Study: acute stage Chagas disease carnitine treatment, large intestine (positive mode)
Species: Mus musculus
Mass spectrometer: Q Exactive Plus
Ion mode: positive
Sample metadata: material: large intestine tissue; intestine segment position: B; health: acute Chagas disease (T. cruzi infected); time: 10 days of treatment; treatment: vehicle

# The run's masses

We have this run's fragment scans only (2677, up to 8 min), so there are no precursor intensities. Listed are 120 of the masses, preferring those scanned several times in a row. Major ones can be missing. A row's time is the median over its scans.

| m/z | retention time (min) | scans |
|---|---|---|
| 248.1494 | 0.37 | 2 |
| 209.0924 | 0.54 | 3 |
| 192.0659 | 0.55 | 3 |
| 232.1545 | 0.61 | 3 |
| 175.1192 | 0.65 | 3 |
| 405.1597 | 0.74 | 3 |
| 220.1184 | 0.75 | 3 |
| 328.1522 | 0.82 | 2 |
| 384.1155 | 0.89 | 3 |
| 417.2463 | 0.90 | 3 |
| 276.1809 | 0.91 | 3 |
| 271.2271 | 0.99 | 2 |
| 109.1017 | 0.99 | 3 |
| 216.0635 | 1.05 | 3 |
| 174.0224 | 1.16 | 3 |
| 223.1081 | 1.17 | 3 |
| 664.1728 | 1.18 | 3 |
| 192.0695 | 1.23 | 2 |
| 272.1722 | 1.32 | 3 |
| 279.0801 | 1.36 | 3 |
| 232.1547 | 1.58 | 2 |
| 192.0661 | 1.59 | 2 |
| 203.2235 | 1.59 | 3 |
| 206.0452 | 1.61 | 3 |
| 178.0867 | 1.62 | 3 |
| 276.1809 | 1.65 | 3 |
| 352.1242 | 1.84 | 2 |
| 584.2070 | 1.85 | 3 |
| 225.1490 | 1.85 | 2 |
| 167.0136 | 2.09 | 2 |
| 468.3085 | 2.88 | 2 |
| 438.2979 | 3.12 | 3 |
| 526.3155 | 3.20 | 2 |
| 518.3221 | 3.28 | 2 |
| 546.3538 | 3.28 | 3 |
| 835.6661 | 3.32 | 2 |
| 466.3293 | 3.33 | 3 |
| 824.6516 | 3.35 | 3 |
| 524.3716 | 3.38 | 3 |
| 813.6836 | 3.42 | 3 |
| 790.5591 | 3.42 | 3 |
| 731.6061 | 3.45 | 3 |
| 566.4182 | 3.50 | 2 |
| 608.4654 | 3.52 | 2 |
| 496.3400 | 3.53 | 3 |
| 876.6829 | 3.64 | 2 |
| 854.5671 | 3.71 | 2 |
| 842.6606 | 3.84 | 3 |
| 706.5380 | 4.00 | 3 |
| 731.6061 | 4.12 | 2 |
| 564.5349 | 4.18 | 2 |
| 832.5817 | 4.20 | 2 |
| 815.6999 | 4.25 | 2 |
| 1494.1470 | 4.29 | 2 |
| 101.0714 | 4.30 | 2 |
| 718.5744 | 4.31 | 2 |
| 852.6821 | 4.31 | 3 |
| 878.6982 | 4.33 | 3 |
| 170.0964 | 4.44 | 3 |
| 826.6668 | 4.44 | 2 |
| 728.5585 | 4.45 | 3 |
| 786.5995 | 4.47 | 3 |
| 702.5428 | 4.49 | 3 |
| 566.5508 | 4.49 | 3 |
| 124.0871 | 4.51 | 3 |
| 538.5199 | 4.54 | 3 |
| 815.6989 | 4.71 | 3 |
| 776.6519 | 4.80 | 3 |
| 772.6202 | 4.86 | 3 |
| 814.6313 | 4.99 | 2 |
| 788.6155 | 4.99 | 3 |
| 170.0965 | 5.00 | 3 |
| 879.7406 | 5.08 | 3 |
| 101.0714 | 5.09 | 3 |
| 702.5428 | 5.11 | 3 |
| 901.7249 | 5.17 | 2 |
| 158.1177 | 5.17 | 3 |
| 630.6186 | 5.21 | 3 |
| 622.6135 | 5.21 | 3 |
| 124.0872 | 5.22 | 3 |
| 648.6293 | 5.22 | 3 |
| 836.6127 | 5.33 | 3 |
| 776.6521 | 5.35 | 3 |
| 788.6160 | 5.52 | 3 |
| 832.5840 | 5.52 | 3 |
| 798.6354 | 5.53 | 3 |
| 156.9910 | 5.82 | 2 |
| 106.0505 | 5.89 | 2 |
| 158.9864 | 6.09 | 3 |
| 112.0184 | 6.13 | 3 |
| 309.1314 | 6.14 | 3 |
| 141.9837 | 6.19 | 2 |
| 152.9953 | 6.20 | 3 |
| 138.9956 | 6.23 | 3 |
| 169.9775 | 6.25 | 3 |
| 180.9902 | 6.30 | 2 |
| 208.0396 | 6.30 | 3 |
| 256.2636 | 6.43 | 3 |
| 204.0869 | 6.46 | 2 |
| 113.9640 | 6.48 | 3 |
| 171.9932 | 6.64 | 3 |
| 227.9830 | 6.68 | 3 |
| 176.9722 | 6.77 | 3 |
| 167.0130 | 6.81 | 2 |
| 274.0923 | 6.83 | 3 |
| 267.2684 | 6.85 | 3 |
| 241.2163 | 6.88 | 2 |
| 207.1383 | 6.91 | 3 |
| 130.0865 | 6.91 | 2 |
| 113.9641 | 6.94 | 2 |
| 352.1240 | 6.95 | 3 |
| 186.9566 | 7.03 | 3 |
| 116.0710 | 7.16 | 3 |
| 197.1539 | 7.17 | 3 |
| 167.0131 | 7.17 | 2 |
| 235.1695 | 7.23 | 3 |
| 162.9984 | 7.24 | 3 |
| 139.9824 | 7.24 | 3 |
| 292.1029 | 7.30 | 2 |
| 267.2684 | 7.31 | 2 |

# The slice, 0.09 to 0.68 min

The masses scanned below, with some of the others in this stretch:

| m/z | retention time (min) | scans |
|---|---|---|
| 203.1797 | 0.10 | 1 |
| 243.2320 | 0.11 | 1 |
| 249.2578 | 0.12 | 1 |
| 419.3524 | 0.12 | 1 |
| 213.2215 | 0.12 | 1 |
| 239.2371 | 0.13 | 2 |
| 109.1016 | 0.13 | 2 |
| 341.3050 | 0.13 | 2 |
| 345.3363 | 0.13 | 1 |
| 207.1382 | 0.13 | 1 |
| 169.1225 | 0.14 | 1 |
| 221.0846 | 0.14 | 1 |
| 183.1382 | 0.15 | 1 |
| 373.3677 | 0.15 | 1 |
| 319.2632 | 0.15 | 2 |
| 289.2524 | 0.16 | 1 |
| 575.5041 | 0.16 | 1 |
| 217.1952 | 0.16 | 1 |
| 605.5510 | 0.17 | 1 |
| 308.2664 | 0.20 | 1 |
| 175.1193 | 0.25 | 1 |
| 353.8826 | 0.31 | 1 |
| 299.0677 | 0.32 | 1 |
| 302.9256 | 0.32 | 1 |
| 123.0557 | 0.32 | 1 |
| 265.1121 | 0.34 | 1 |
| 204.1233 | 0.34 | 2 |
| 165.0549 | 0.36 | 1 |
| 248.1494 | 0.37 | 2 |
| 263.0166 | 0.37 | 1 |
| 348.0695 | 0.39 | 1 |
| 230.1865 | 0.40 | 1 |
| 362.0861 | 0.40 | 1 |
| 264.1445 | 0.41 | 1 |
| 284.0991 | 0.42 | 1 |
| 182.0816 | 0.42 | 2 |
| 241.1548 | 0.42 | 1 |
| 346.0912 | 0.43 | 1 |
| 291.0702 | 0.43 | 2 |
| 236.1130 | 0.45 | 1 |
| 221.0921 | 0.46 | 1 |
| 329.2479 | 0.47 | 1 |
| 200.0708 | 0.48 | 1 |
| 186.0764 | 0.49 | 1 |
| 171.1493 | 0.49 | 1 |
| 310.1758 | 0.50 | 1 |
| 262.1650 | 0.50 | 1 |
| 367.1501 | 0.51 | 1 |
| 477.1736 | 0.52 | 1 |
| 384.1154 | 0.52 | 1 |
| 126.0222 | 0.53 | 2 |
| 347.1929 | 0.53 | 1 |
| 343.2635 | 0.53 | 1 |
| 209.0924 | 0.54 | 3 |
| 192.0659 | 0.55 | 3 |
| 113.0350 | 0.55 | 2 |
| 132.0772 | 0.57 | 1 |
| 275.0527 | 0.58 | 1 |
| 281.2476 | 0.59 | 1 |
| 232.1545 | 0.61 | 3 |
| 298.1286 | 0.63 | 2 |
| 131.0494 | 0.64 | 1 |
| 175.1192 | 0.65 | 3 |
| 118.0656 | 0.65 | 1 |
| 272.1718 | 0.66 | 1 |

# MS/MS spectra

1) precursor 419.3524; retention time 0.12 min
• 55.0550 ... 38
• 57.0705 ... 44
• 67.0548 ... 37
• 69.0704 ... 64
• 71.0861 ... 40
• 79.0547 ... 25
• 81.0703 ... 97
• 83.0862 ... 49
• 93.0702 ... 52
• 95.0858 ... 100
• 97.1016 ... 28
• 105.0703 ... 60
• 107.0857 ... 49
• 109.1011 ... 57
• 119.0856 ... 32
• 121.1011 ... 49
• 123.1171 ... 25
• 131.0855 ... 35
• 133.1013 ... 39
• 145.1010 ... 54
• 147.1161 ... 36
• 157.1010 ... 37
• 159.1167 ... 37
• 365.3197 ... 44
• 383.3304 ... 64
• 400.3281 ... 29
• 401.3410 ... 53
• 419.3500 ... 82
Level 3: C27H46O3 | [M+H]+ | cholestan-6-oxo-3,5-diol (LMST01010126) or isomer | CC(C)CCCC(C)C1CCC2C3CC(=O)C4(O)CC(O)CCC4(C)C3CCC12C.
Peak assignments:
  55.0550: C4H7+
  57.0705: C4H9+
  69.0704: C5H9+
  71.0861: C5H11+
  81.0703: C6H9+
  83.0862: C6H11+
  93.0702: C7H9+
  95.0858: C7H11+
  97.1016: C7H13+
  105.0703: C8H9+
  107.0857: C8H11+
  109.1011: C8H13+
  119.0856: C9H11+
  121.1011: C9H13+
  123.1171: C9H15+
  131.0855: C10H11+
  133.1013: C10H13+
  145.1010: C11H13+
  147.1161: C11H15+
  157.1010: C12H13+
  159.1167: C12H15+
  365.3197: C27H41+ (loss of 3 H2O)
  383.3304: C27H43O+ (loss of 2 H2O)
  401.3410: C27H45O2+ (loss of H2O)
  419.3500: C27H47O3+ precursor

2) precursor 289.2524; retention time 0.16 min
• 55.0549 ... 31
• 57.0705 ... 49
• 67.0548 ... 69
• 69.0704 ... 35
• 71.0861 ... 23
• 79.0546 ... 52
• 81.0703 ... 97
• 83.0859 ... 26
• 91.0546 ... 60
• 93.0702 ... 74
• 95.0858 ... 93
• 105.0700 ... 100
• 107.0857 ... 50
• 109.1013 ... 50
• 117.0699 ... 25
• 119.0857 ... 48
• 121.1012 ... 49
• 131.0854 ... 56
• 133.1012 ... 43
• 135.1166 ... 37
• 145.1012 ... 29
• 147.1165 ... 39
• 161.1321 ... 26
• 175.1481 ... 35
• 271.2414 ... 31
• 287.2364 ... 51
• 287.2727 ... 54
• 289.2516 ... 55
The ion is C20H33O+.
Peak assignments:
  55.0549: C4H7+
  57.0705: C4H9+
  67.0548: C5H7+
  69.0704: C5H9+
  71.0861: C5H11+
  79.0546: C6H7+
  81.0703: C6H9+
  83.0859: C6H11+
  91.0546: C7H7+ (loss of C13H26O)
  93.0702: C7H9+ (loss of C13H24O)
  95.0858: C7H11+ (loss of C13H22O)
  105.0700: C8H9+ (loss of C12H24O)
  107.0857: C8H11+ (loss of C12H22O)
  109.1013: C8H13+ (loss of C12H20O)
  117.0699: C9H9+ (loss of C11H24O)
  119.0857: C9H11+ (loss of C11H22O)
  121.1012: C9H13+ (loss of C11H20O)
  131.0854: C10H11+ (loss of C10H22O)
  133.1012: C10H13+ (loss of C10H20O)
  135.1166: C10H15+ (loss of C10H18O)
  145.1012: C11H13+ (loss of C9H20O)
  147.1165: C11H15+ (loss of C9H18O)
  161.1321: C12H17+ (loss of C8H16O)
  175.1481: C13H19+ (loss of C7H14O)
  271.2414: C20H31+ (loss of H2O)
  289.2516: C20H33O+ precursor

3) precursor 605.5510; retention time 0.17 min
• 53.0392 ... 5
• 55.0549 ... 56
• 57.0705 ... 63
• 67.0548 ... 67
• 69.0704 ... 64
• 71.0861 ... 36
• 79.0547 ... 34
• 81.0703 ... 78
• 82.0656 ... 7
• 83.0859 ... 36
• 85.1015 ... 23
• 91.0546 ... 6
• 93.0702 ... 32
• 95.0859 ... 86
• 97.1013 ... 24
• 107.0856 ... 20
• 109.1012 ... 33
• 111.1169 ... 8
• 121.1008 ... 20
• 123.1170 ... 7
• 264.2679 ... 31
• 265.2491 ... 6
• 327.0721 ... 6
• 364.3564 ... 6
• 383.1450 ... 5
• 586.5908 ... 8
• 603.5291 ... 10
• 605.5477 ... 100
Likely formula C39H74O5 ([M+H-H2O]+, ion C39H73O4+).
Peak assignments:
  53.0392: C4H5+
  55.0549: C4H7+
  57.0705: C4H9+
  67.0548: C5H7+
  69.0704: C5H9+
  71.0861: C5H11+
  79.0547: C6H7+
  81.0703: C6H9+
  83.0859: C6H11+
  85.1015: C6H13+
  91.0546: C7H7+
  93.0702: C7H9+
  95.0859: C7H11+
  97.1013: C7H13+
  107.0856: C8H11+
  109.1012: C8H13+
  111.1169: C8H15+
  121.1008: C9H13+
  123.1170: C9H15+
  605.5477: C39H73O4+ precursor

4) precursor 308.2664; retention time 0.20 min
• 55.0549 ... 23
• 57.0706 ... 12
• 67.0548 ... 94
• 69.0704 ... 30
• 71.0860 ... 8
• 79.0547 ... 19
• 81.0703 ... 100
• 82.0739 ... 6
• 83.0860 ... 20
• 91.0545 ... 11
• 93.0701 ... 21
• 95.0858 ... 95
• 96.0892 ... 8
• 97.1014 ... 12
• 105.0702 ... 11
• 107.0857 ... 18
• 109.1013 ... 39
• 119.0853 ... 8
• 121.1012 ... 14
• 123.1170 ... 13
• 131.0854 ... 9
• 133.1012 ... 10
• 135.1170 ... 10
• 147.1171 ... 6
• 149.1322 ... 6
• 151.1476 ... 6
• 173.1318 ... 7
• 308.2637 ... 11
Small ions: 107.0857 C8H11+, 105.0702 C8H9+, 97.1014 C7H13+, 95.0858 C7H11+, 93.0701 C7H9+, 91.0545 C7H7+, 83.0860 C6H11+, 81.0703 C6H9+, 79.0547 C6H7+, 71.0860 C5H11+, 69.0704 C5H9+, 67.0548 C5H7+, 57.0706 C4H9+, 55.0549 C4H7+.

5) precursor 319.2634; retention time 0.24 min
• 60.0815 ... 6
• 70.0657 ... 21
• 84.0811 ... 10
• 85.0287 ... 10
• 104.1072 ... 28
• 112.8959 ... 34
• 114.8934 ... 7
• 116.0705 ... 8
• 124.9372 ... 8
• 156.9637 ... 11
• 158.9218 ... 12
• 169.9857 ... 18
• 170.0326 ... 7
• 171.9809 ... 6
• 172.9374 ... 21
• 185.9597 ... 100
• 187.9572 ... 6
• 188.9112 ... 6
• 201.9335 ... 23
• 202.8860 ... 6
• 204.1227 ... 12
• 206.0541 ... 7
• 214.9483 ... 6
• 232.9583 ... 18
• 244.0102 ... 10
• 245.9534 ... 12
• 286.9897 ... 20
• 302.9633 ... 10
Small ions: 116.0705 C5H10NO2+, 104.1072 C5H14NO+, 85.0287 C4H5O2+, 84.0811 C5H10N+, 70.0657 C4H8N+, 60.0815 C3H10N+. Possible markers: 104.1072 (choline), 70.0657 (proline immonium).

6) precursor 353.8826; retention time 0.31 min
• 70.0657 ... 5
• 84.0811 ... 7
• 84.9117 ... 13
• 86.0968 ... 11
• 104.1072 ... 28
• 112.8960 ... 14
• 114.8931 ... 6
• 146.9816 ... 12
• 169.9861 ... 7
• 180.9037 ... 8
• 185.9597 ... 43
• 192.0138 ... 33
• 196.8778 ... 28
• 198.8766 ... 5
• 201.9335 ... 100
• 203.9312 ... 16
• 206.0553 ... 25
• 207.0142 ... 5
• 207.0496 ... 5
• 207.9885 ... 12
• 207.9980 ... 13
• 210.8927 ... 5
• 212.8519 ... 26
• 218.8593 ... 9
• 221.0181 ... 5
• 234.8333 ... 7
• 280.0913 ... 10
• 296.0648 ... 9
Small ions: 104.1072 C5H14NO+, 86.0968 C5H12N+, 84.0811 C5H10N+, 70.0657 C4H8N+. Possible markers: 104.1072 (choline).

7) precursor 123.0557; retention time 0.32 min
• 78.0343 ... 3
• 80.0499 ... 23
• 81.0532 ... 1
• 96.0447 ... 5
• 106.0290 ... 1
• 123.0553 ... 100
The ion is C6H7N2O+.
Peak assignments:
  78.0343: C5H4N+ (loss of CH3NO)
  80.0499: C5H6N+ (loss of HNCO)
  96.0447: C5H6NO+ (loss of HCN)
  106.0290: C6H4NO+ (loss of NH3)
  123.0553: C6H7N2O+ precursor

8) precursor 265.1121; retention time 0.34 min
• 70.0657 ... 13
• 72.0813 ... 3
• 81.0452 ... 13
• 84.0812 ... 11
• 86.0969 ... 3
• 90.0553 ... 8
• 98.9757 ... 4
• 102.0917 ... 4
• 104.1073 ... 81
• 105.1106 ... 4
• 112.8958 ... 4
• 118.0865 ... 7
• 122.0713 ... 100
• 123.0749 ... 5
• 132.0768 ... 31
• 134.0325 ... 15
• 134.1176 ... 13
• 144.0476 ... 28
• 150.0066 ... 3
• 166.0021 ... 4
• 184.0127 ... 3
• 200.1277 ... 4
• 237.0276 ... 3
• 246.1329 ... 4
The ion is C12H17N4OS+.
Peak assignments:
  70.0657: C4H8N+ (loss of C8H9N3OS)
  81.0452: C4H5N2+ (loss of C8H12N2OS)
  84.0812: C5H10N+ (loss of C7H7N3OS)
  102.0917: C5H12NO+ (loss of C7H5N3S)
  122.0713: C6H8N3+ (loss of C6H9NOS)
  144.0476: C6H10NOS+ (loss of C6H7N3)

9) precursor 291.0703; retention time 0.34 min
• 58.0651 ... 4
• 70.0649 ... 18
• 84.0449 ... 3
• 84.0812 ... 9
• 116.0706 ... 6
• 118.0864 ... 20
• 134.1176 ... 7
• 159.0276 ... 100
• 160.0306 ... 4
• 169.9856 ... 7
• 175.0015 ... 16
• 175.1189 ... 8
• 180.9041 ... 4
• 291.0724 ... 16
Tentatively Inosine, O=c1nc[nH]c2c1ncn2C1OC(CO)C(O)C1O (C10H12N4O5, [M+Na]+). Class: Purine nucleosides.
Chance of each structure for C10H12N4O5 [M+Na]+:
  Inosine, O=c1nc[nH]c2c1ncn2C1OC(CO)C(O)C1O, p=0.68
  Allopurinol riboside, OCC1OC(n2ncc3c(O)ncnc32)C(O)C1O, p=0.04
  none of these, p=0.28
Peak assignments:
  58.0651: C3H8N+
  70.0649: C4H8N+
  84.0812: C5H10N+
  116.0706: C5H10NO2+ (loss of C5H2N3NaO3)
  159.0276: C5H4N4NaO+ (loss of C5H8O4)
  175.0015: C7H4NaO4+ (loss of C3H8N4O)
  291.0724: C10H12N4NaO5+ precursor

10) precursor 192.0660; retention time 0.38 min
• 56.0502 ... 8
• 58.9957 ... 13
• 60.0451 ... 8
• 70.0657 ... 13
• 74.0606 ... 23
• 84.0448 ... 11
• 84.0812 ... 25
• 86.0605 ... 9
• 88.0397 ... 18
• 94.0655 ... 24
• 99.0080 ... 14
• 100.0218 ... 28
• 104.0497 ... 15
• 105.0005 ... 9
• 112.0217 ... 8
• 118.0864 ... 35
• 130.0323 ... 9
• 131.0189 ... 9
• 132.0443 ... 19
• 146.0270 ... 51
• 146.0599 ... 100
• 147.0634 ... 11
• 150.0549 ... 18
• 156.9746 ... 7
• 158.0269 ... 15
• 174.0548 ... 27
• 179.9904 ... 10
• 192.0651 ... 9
Likely formula C10H9NO3 ([M+H]+, ion C10H10NO3+).
Chance of each structure for C10H9NO3 [M+H]+:
  (2-oxo-2,3-dihydro-1H-indol-3-yl)acetic acid, O=C(O)CC1C(O)=Nc2ccccc21, p=0.07
  5-hydroxyindole-3-acetic acid, O=C(O)Cc1c[nH]c2ccc(O)cc12, p=0.03
  none of these, p=0.90
Peak assignments:
  56.0502: C3H6N+ (loss of C7H4O3)
  60.0451: C2H6NO+ (loss of C8H4O2)
  84.0448: C4H6NO+ (loss of C6H4O2)
  88.0397: C3H6NO2+ (loss of C7H4O)
  94.0655: C6H8N+ (loss of C4H2O3)
  99.0080: C4H3O3+ (loss of C6H7N)
  104.0497: C7H6N+ (loss of C3H4O3)
  132.0443: C8H6NO+ (loss of C2H4O2)
  146.0599: C9H8NO+ (loss of CH2O2)
  150.0549: C8H8NO2+ (loss of C2H2O)
  174.0548: C10H8NO2+ (loss of H2O)
  192.0651: C10H10NO3+ precursor

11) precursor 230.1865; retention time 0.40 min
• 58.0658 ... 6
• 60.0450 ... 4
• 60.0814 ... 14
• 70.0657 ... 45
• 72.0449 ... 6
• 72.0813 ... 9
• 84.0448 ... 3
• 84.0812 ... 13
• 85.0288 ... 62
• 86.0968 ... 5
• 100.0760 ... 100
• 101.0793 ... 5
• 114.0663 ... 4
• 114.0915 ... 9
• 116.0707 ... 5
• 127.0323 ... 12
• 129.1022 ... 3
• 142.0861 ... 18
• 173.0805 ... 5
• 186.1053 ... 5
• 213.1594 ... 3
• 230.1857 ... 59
Best ion formula, uncertain: C11H24N3O2+.
Chance of each structure for C11H24N3O2 [M]+:
  CC(=O)NCCCCNC(=O)C[N+](C)(C)C (in silico), p=0.14
  none of these, p=0.86
Peak assignments:
  58.0658: C3H8N+ (loss of C8H16N2O2)
  60.0814: C3H10N+ (loss of C8H14N2O2)
  70.0657: C4H8N+ (loss of C7H16N2O2)
  72.0449: C3H6NO+ (loss of C8H18N2O)
  72.0813: C4H10N+ (loss of C7H14N2O2)
  84.0812: C5H10N+ (loss of C6H14N2O2)
  85.0288: C4H5O2+ (loss of C7H19N3)
  86.0968: C5H12N+ (loss of C6H12N2O2)
  100.0760: C5H10NO+ (loss of C6H14N2O)
  114.0663: C4H8N3O+ (loss of C7H16O)
  114.0915: C6H12NO+ (loss of C5H12N2O)
  116.0707: C5H10NO2+ (loss of C6H14N2)
  142.0861: C7H12NO2+ (loss of C4H12N2)
  230.1857: C11H24N3O2+ precursor

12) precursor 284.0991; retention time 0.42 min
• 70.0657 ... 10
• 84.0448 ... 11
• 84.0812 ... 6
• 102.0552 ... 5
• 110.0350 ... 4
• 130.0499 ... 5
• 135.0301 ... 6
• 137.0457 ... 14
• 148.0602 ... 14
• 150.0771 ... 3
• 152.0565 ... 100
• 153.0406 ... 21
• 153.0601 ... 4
Likely formula C10H13N5O5 ([M+H]+, ion C10H14N5O5+). Class: Purine nucleosides.
Chance of each structure for C10H13N5O5 [M+H]+:
  Guanosine, Nc1nc2c(ncn2C2OC(CO)C(O)C2O)c(=O)[nH]1, p=0.12
  O=c1[nH]c(NC2OCC(O)C(O)C2O)nc2nc[nH]c12, p=0.05
  Crotonoside, Nc1nc(O)nc2c1ncn2C1OC(CO)C(O)C1O, p=0.03
  none of these, p=0.80
Peak assignments:
  70.0657: C4H8N+
  84.0448: C4H6NO+
  84.0812: C5H10N+
  102.0552: C4H8NO2+ (loss of C6H6N4O3)
  130.0499: C5H8NO3+ (loss of C5H6N4O2)
  135.0301: C5H3N4O+ (loss of C5H11NO4)
  148.0602: C5H10NO4+ (loss of C5H4N4O)
  152.0565: C5H6N5O+ (loss of C5H8O4)
  153.0406: C5H5N4O2+ (loss of C5H9NO3)

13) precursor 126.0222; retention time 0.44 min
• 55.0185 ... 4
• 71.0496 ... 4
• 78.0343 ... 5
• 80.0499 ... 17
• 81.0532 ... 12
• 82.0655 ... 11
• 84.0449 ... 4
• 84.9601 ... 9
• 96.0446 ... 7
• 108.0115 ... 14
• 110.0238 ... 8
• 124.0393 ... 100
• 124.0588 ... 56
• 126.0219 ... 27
The ion is C2H8NO3S+. Some main peaks are unassigned, so the spectrum may be mixed.

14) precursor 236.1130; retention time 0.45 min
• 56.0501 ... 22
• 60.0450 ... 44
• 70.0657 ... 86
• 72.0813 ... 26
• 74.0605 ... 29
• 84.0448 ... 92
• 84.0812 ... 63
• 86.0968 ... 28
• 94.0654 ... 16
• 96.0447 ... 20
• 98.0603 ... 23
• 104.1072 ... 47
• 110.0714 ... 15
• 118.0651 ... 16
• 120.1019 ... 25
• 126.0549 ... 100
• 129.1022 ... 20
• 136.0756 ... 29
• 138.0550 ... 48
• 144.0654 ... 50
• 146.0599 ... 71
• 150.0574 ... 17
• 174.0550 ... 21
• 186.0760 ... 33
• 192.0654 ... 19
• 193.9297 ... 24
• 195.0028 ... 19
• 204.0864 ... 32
The ion is C9H18NO6+.
Peak assignments:
  56.0501: C3H6N+ (loss of C6H12O6)
  60.0450: C2H6NO+ (loss of C7H12O5)
  70.0657: C4H8N+ (loss of C5H10O6)
  72.0813: C4H10N+ (loss of C5H8O6)
  74.0605: C3H8NO+ (loss of C6H10O5)
  84.0448: C4H6NO+ (loss of C5H12O5)
  84.0812: C5H10N+ (loss of C4H8O6)
  86.0968: C5H12N+ (loss of C4H6O6)
  94.0654: C6H8N+
  96.0447: C5H6NO+
  98.0603: C5H8NO+ (loss of C4H10O5)
  104.1072: C5H14NO+ (loss of C4H4O5)
  118.0651: C8H8N+
  120.1019: C5H14NO2+ (loss of C4H4O4)
  126.0549: C6H8NO2+
  136.0756: C8H10NO+
  138.0550: C7H8NO2+
  144.0654: C6H10NO3+ (loss of C3H8O3)
  146.0599: C9H8NO+
  186.0760: C8H12NO4+
  204.0864: C8H14NO5+ (loss of CH4O)

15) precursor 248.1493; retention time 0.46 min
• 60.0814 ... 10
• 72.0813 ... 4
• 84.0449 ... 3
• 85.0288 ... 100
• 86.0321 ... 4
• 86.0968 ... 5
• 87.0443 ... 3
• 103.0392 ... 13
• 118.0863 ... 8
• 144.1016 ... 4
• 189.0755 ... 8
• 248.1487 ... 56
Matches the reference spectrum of CAR 4:0;O: C11H21NO5, ion [M+H]+. The places of the oxygens and of any double bond are not determined.
Peak assignments:
  60.0814: C3H10N+ (loss of C8H12O5)
  85.0288: C4H5O2+ (loss of C7H17NO3)
  103.0392: C4H7O3+ (loss of C7H15NO2)
  144.1016: C7H14NO2+ (loss of C4H8O3)
  189.0755: C8H13O5+ (loss of C3H9N)
  248.1487: C11H22NO5+ precursor

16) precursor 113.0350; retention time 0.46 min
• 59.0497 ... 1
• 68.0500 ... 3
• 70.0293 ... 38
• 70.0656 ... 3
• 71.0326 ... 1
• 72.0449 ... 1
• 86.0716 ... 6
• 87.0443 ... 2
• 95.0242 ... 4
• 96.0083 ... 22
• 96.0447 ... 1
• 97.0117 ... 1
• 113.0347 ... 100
Likely Uracil, O=c1cc[nH]c(=O)[nH]1 (C4H4N2O2, [M+H]+).
Chance of each structure for C4H4N2O2 [M+H]+:
  Uracil, O=c1cc[nH]c(=O)[nH]1, p=0.83
  none of these, p=0.17
Peak assignments:
  70.0293: C3H4NO+ (loss of HNCO)
  95.0242: C4H3N2O+ (loss of H2O)
  96.0083: C4H2NO2+ (loss of NH3)
  113.0347: C4H5N2O2+ precursor

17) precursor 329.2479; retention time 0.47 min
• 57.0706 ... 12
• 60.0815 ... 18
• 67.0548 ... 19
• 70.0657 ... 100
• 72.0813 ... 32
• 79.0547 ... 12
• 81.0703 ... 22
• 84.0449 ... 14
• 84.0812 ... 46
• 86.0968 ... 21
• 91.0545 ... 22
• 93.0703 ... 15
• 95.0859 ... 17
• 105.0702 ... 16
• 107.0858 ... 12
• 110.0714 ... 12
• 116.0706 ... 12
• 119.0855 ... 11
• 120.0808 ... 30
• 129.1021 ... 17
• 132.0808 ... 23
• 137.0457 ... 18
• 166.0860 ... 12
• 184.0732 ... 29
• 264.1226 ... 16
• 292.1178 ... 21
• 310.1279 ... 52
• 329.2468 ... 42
Small ions: 120.0808 C8H10N+, 119.0855 C9H11+, 116.0706 C5H10NO2+, 110.0714 C5H8N3+, 107.0858 C8H11+, 105.0702 C8H9+, 95.0859 C7H11+, 93.0703 C7H9+, 91.0545 C7H7+, 86.0968 C5H12N+, 84.0812 C5H10N+, 84.0449 C4H6NO+, 81.0703 C6H9+, 79.0547 C6H7+, 72.0813 C4H10N+, 70.0657 C4H8N+, 67.0548 C5H7+, 60.0815 C3H10N+, 57.0706 C4H9+. Possible markers: 120.0808 (phenylalanine immonium), 91.0545 (benzyl or tropylium), 84.0812 (lysine or pipecolate immonium).

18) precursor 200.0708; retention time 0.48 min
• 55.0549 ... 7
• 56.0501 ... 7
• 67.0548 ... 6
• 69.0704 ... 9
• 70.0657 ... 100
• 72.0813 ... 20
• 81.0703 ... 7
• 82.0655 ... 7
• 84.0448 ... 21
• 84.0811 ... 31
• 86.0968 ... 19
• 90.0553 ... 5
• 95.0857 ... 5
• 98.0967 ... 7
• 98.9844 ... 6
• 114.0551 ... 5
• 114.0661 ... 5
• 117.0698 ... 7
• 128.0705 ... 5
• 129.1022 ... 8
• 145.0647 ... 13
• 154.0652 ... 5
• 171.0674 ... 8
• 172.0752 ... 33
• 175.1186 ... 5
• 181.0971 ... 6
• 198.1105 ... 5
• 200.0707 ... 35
Formula only (level 4): ion C12H10NO2+; adduct uncertain.
Peak assignments:
  84.0448: C4H6NO+ (loss of C8H4O)
  117.0698: C9H9+ (loss of C3HNO2)
  145.0647: C10H9O+ (loss of C2HNO)
  154.0652: C11H8N+ (loss of CH2O2)
  172.0752: C11H10NO+ (loss of CO)
  200.0707: C12H10NO2+ precursor

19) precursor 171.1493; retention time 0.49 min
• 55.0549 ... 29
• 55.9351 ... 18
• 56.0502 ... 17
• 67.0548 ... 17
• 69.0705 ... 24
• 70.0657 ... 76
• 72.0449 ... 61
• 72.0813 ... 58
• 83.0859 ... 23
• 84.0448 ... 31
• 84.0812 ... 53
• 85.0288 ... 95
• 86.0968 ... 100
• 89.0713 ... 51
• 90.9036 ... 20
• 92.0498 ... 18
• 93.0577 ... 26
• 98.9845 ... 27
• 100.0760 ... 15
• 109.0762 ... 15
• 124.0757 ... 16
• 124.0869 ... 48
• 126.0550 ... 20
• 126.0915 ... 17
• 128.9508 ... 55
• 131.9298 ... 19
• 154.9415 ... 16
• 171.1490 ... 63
Best ion formula, uncertain: C9H19N2O+.
Peak assignments:
  55.0549: C4H7+ (loss of C5H12N2O)
  56.0502: C3H6N+ (loss of C6H13NO)
  67.0548: C5H7+ (loss of C4H12N2O)
  69.0705: C5H9+ (loss of C4H10N2O)
  70.0657: C4H8N+ (loss of C5H11NO)
  72.0449: C3H6NO+ (loss of C6H13N)
  72.0813: C4H10N+ (loss of C5H9NO)
  83.0859: C6H11+ (loss of C3H8N2O)
  84.0448: C4H6NO+ (loss of C5H13N)
  84.0812: C5H10N+ (loss of C4H9NO)
  86.0968: C5H12N+ (loss of C4H7NO)
  89.0713: C3H9N2O+ (loss of C6H10)
  92.0498: C6H6N+
  93.0577: C6H7N+•
  100.0760: C5H10NO+ (loss of C4H9N)
  109.0762: C6H9N2+
  126.0915: C7H12NO+ (loss of C2H7N)
  171.1490: C9H19N2O+ precursor

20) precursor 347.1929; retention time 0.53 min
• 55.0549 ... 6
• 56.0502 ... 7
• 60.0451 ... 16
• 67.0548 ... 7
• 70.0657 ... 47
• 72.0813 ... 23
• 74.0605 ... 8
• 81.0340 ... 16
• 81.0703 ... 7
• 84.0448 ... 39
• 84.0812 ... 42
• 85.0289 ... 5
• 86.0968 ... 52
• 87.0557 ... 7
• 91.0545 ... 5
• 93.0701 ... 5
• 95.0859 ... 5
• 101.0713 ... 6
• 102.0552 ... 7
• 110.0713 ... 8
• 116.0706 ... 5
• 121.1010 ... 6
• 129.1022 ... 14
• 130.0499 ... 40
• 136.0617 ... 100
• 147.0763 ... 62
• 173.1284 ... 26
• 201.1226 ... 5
The ion is C14H27N4O6+.
Peak assignments:
  55.0549: C4H7+
  56.0502: C3H6N+
  60.0451: C2H6NO+
  67.0548: C5H7+
  70.0657: C4H8N+
  72.0813: C4H10N+
  74.0605: C3H8NO+
  81.0340: C5H5O+
  81.0703: C6H9+
  84.0448: C4H6NO+
  84.0812: C5H10N+
  85.0289: C4H5O2+
  86.0968: C5H12N+
  87.0557: C3H7N2O+
  91.0545: C7H7+
  93.0701: C7H9+
  95.0859: C7H11+
  101.0713: C4H9N2O+
  102.0552: C4H8NO2+
  110.0713: C5H8N3+
  116.0706: C5H10NO2+
  121.1010: C9H13+
  129.1022: C6H13N2O+
  130.0499: C5H8NO3+
  147.0763: C5H11N2O3+
  173.1284: C8H17N2O2+ (loss of C6H10N2O4)

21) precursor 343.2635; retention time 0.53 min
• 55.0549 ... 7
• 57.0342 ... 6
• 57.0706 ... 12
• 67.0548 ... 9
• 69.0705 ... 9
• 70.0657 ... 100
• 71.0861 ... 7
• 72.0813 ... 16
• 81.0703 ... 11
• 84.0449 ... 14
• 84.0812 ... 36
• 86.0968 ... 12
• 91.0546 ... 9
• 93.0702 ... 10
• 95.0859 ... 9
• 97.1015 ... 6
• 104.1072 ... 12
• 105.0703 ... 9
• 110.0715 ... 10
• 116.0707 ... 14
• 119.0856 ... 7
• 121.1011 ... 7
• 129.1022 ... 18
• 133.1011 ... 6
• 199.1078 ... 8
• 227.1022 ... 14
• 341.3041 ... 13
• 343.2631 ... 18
Small ions: 133.1011 C10H13+, 121.1011 C9H13+, 119.0856 C9H11+, 116.0707 C5H10NO2+, 105.0703 C8H9+, 104.1072 C5H14NO+, 97.1015 C7H13+, 95.0859 C7H11+, 93.0702 C7H9+, 91.0546 C7H7+, 86.0968 C5H12N+, 84.0812 C5H10N+, 84.0449 C4H6NO+, 81.0703 C6H9+, 72.0813 C4H10N+, 71.0861 C5H11+, 70.0657 C4H8N+, 69.0705 C5H9+, 67.0548 C5H7+, 57.0706 C4H9+, 57.0342 C3H5O+, 55.0549 C4H7+. Possible markers: 84.0812 (lysine or pipecolate immonium), 70.0657 (proline immonium).

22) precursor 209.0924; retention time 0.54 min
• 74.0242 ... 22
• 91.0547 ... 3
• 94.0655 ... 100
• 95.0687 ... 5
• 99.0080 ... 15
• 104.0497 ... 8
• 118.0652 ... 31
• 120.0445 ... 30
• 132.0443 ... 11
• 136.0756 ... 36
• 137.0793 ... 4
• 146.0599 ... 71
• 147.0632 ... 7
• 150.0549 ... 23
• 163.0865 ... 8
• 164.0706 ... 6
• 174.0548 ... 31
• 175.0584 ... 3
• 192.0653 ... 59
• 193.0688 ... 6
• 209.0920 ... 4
[M+H]+ of Kynurenine (C10H12N2O3); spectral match. Nc1ccccc1C(=O)CC(N)C(=O)O.
Peak assignments:
  74.0242: C2H4NO2+ (loss of C8H9NO)
  94.0655: C6H8N+ (piece *c1ccccc1N)
  99.0080: C4H3O3+ (loss of C6H10N2)
  104.0497: C7H6N+ (loss of C3H7NO3)
  118.0652: C8H8N+ (loss of C2H5NO3)
  120.0445: C7H6NO+ (piece *C(=O)c1ccccc1N)
  132.0443: C8H6NO+ (loss of C2H7NO2)
  136.0756: C8H10NO+ (piece *CC(=O)c1ccccc1N)
  146.0599: C9H8NO+ (loss of CH5NO2)
  150.0549: C8H8NO2+ (loss of C2H5NO)
  163.0865: C9H11N2O+ (loss of CH2O2)
  164.0706: C9H10NO2+ (loss of CH3NO)
  174.0548: C10H8NO2+ (loss of H2O + NH3)
  192.0653: C10H10NO3+ (loss of NH3)
  209.0920: C10H13N2O3+ precursor

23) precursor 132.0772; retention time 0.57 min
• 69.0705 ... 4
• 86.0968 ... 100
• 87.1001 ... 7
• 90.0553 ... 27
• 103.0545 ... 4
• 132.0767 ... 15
The ion is C4H10N3O2+. Some main peaks are unassigned, so the spectrum may be mixed.

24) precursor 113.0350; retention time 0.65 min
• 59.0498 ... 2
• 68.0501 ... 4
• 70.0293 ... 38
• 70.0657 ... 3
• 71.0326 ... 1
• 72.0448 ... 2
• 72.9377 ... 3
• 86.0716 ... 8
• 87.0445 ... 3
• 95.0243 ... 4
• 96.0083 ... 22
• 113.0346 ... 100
Likely Uracil, O=c1cc[nH]c(=O)[nH]1 (C4H4N2O2, [M+H]+).
Chance of each structure for C4H4N2O2 [M+H]+:
  Uracil, O=c1cc[nH]c(=O)[nH]1, p=0.75
  none of these, p=0.25
Peak assignments:
  70.0293: C3H4NO+ (loss of HNCO)
  95.0243: C4H3N2O+ (loss of H2O)
  96.0083: C4H2NO2+ (loss of NH3)
  113.0346: C4H5N2O2+ precursor

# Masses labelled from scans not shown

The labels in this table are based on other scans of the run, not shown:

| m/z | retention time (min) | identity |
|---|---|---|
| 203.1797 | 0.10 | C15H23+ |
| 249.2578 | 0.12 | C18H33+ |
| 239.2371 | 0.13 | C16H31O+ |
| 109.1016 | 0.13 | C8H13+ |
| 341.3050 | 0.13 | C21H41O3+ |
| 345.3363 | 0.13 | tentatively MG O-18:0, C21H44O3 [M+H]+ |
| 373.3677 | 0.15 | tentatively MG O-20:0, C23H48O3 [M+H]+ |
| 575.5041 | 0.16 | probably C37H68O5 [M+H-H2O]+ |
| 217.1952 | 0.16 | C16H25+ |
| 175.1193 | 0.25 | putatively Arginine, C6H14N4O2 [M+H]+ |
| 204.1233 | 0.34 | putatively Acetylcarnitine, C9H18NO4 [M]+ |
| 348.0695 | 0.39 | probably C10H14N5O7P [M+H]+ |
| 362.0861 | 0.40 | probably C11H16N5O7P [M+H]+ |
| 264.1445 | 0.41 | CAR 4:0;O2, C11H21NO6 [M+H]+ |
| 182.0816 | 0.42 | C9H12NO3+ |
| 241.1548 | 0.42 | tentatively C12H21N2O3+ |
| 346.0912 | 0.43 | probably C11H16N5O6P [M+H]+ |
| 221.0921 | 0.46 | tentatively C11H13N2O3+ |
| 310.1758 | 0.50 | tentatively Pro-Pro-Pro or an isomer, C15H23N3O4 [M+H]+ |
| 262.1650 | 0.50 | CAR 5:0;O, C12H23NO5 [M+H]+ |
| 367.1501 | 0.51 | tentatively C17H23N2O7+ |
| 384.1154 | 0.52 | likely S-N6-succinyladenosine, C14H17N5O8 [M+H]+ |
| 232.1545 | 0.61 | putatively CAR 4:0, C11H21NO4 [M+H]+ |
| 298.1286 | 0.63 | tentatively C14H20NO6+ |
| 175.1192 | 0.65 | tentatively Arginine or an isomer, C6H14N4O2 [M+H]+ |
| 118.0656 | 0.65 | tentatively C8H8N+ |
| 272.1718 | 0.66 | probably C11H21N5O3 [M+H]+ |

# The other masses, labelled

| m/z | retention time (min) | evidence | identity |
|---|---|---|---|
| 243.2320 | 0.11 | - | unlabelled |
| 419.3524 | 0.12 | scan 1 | tentatively cholestan-6-oxo-3,5-diol (LMST01010126) or an isomer, C27H46O3 [M+H]+ |
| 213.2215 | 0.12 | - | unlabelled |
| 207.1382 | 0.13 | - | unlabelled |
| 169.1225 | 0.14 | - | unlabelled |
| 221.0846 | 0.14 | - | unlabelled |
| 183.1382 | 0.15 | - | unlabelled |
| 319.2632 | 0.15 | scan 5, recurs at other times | unlabelled (perhaps background, or a peak's tail) |
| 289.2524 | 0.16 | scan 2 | C20H33O+ |
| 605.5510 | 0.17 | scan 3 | probably C39H74O5 [M+H-H2O]+ |
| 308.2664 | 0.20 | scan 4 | unlabelled |
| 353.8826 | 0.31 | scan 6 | unlabelled |
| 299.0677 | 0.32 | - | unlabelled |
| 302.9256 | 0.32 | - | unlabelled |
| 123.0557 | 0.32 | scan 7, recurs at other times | C6H7N2O+ (perhaps background, or a peak's tail) |
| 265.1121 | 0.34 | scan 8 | C12H17N4OS+ |
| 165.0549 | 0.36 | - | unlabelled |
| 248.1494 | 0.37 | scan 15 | putatively CAR 4:0;O, C11H21NO5 [M+H]+ |
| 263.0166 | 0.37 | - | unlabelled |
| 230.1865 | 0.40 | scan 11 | tentatively C11H24N3O2+ |
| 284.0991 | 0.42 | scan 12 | probably C10H13N5O5 [M+H]+ |
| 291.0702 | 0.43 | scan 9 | tentatively Inosine, C10H12N4O5 [M+Na]+ |
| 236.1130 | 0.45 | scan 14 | C9H18NO6+ |
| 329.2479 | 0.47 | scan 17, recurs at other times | unlabelled (perhaps background, or a peak's tail) |
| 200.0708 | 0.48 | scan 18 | C12H10NO2+ |
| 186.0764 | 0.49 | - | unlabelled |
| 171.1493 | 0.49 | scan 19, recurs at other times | tentatively C9H19N2O+ (perhaps background, or a peak's tail) |
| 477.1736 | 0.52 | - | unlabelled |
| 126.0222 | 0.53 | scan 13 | probably C2H8NO3S+ (the spectrum may be mixed) |
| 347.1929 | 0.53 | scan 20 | C14H27N4O6+ |
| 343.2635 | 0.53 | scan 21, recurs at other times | unlabelled (perhaps background, or a peak's tail) |
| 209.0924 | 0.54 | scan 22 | putatively Kynurenine, C10H12N2O3 [M+H]+ |
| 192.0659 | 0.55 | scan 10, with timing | probably [M+H-NH3]+ of the molecule that gives 209.0924 (putatively Kynurenine) |
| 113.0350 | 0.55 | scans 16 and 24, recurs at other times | likely Uracil, C4H4N2O2 [M+H]+ (perhaps background, or a peak's tail) |
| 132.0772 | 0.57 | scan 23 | probably C4H10N3O2+ (the spectrum may be mixed) |
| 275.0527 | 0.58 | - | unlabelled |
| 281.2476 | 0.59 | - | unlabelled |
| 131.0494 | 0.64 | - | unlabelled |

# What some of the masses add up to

- At 0.54 min, 2 masses probably come from one molecule, putatively Kynurenine (C10H12N2O3): 209.0924 [M+H]+ and 192.0659 [M+H-NH3]+.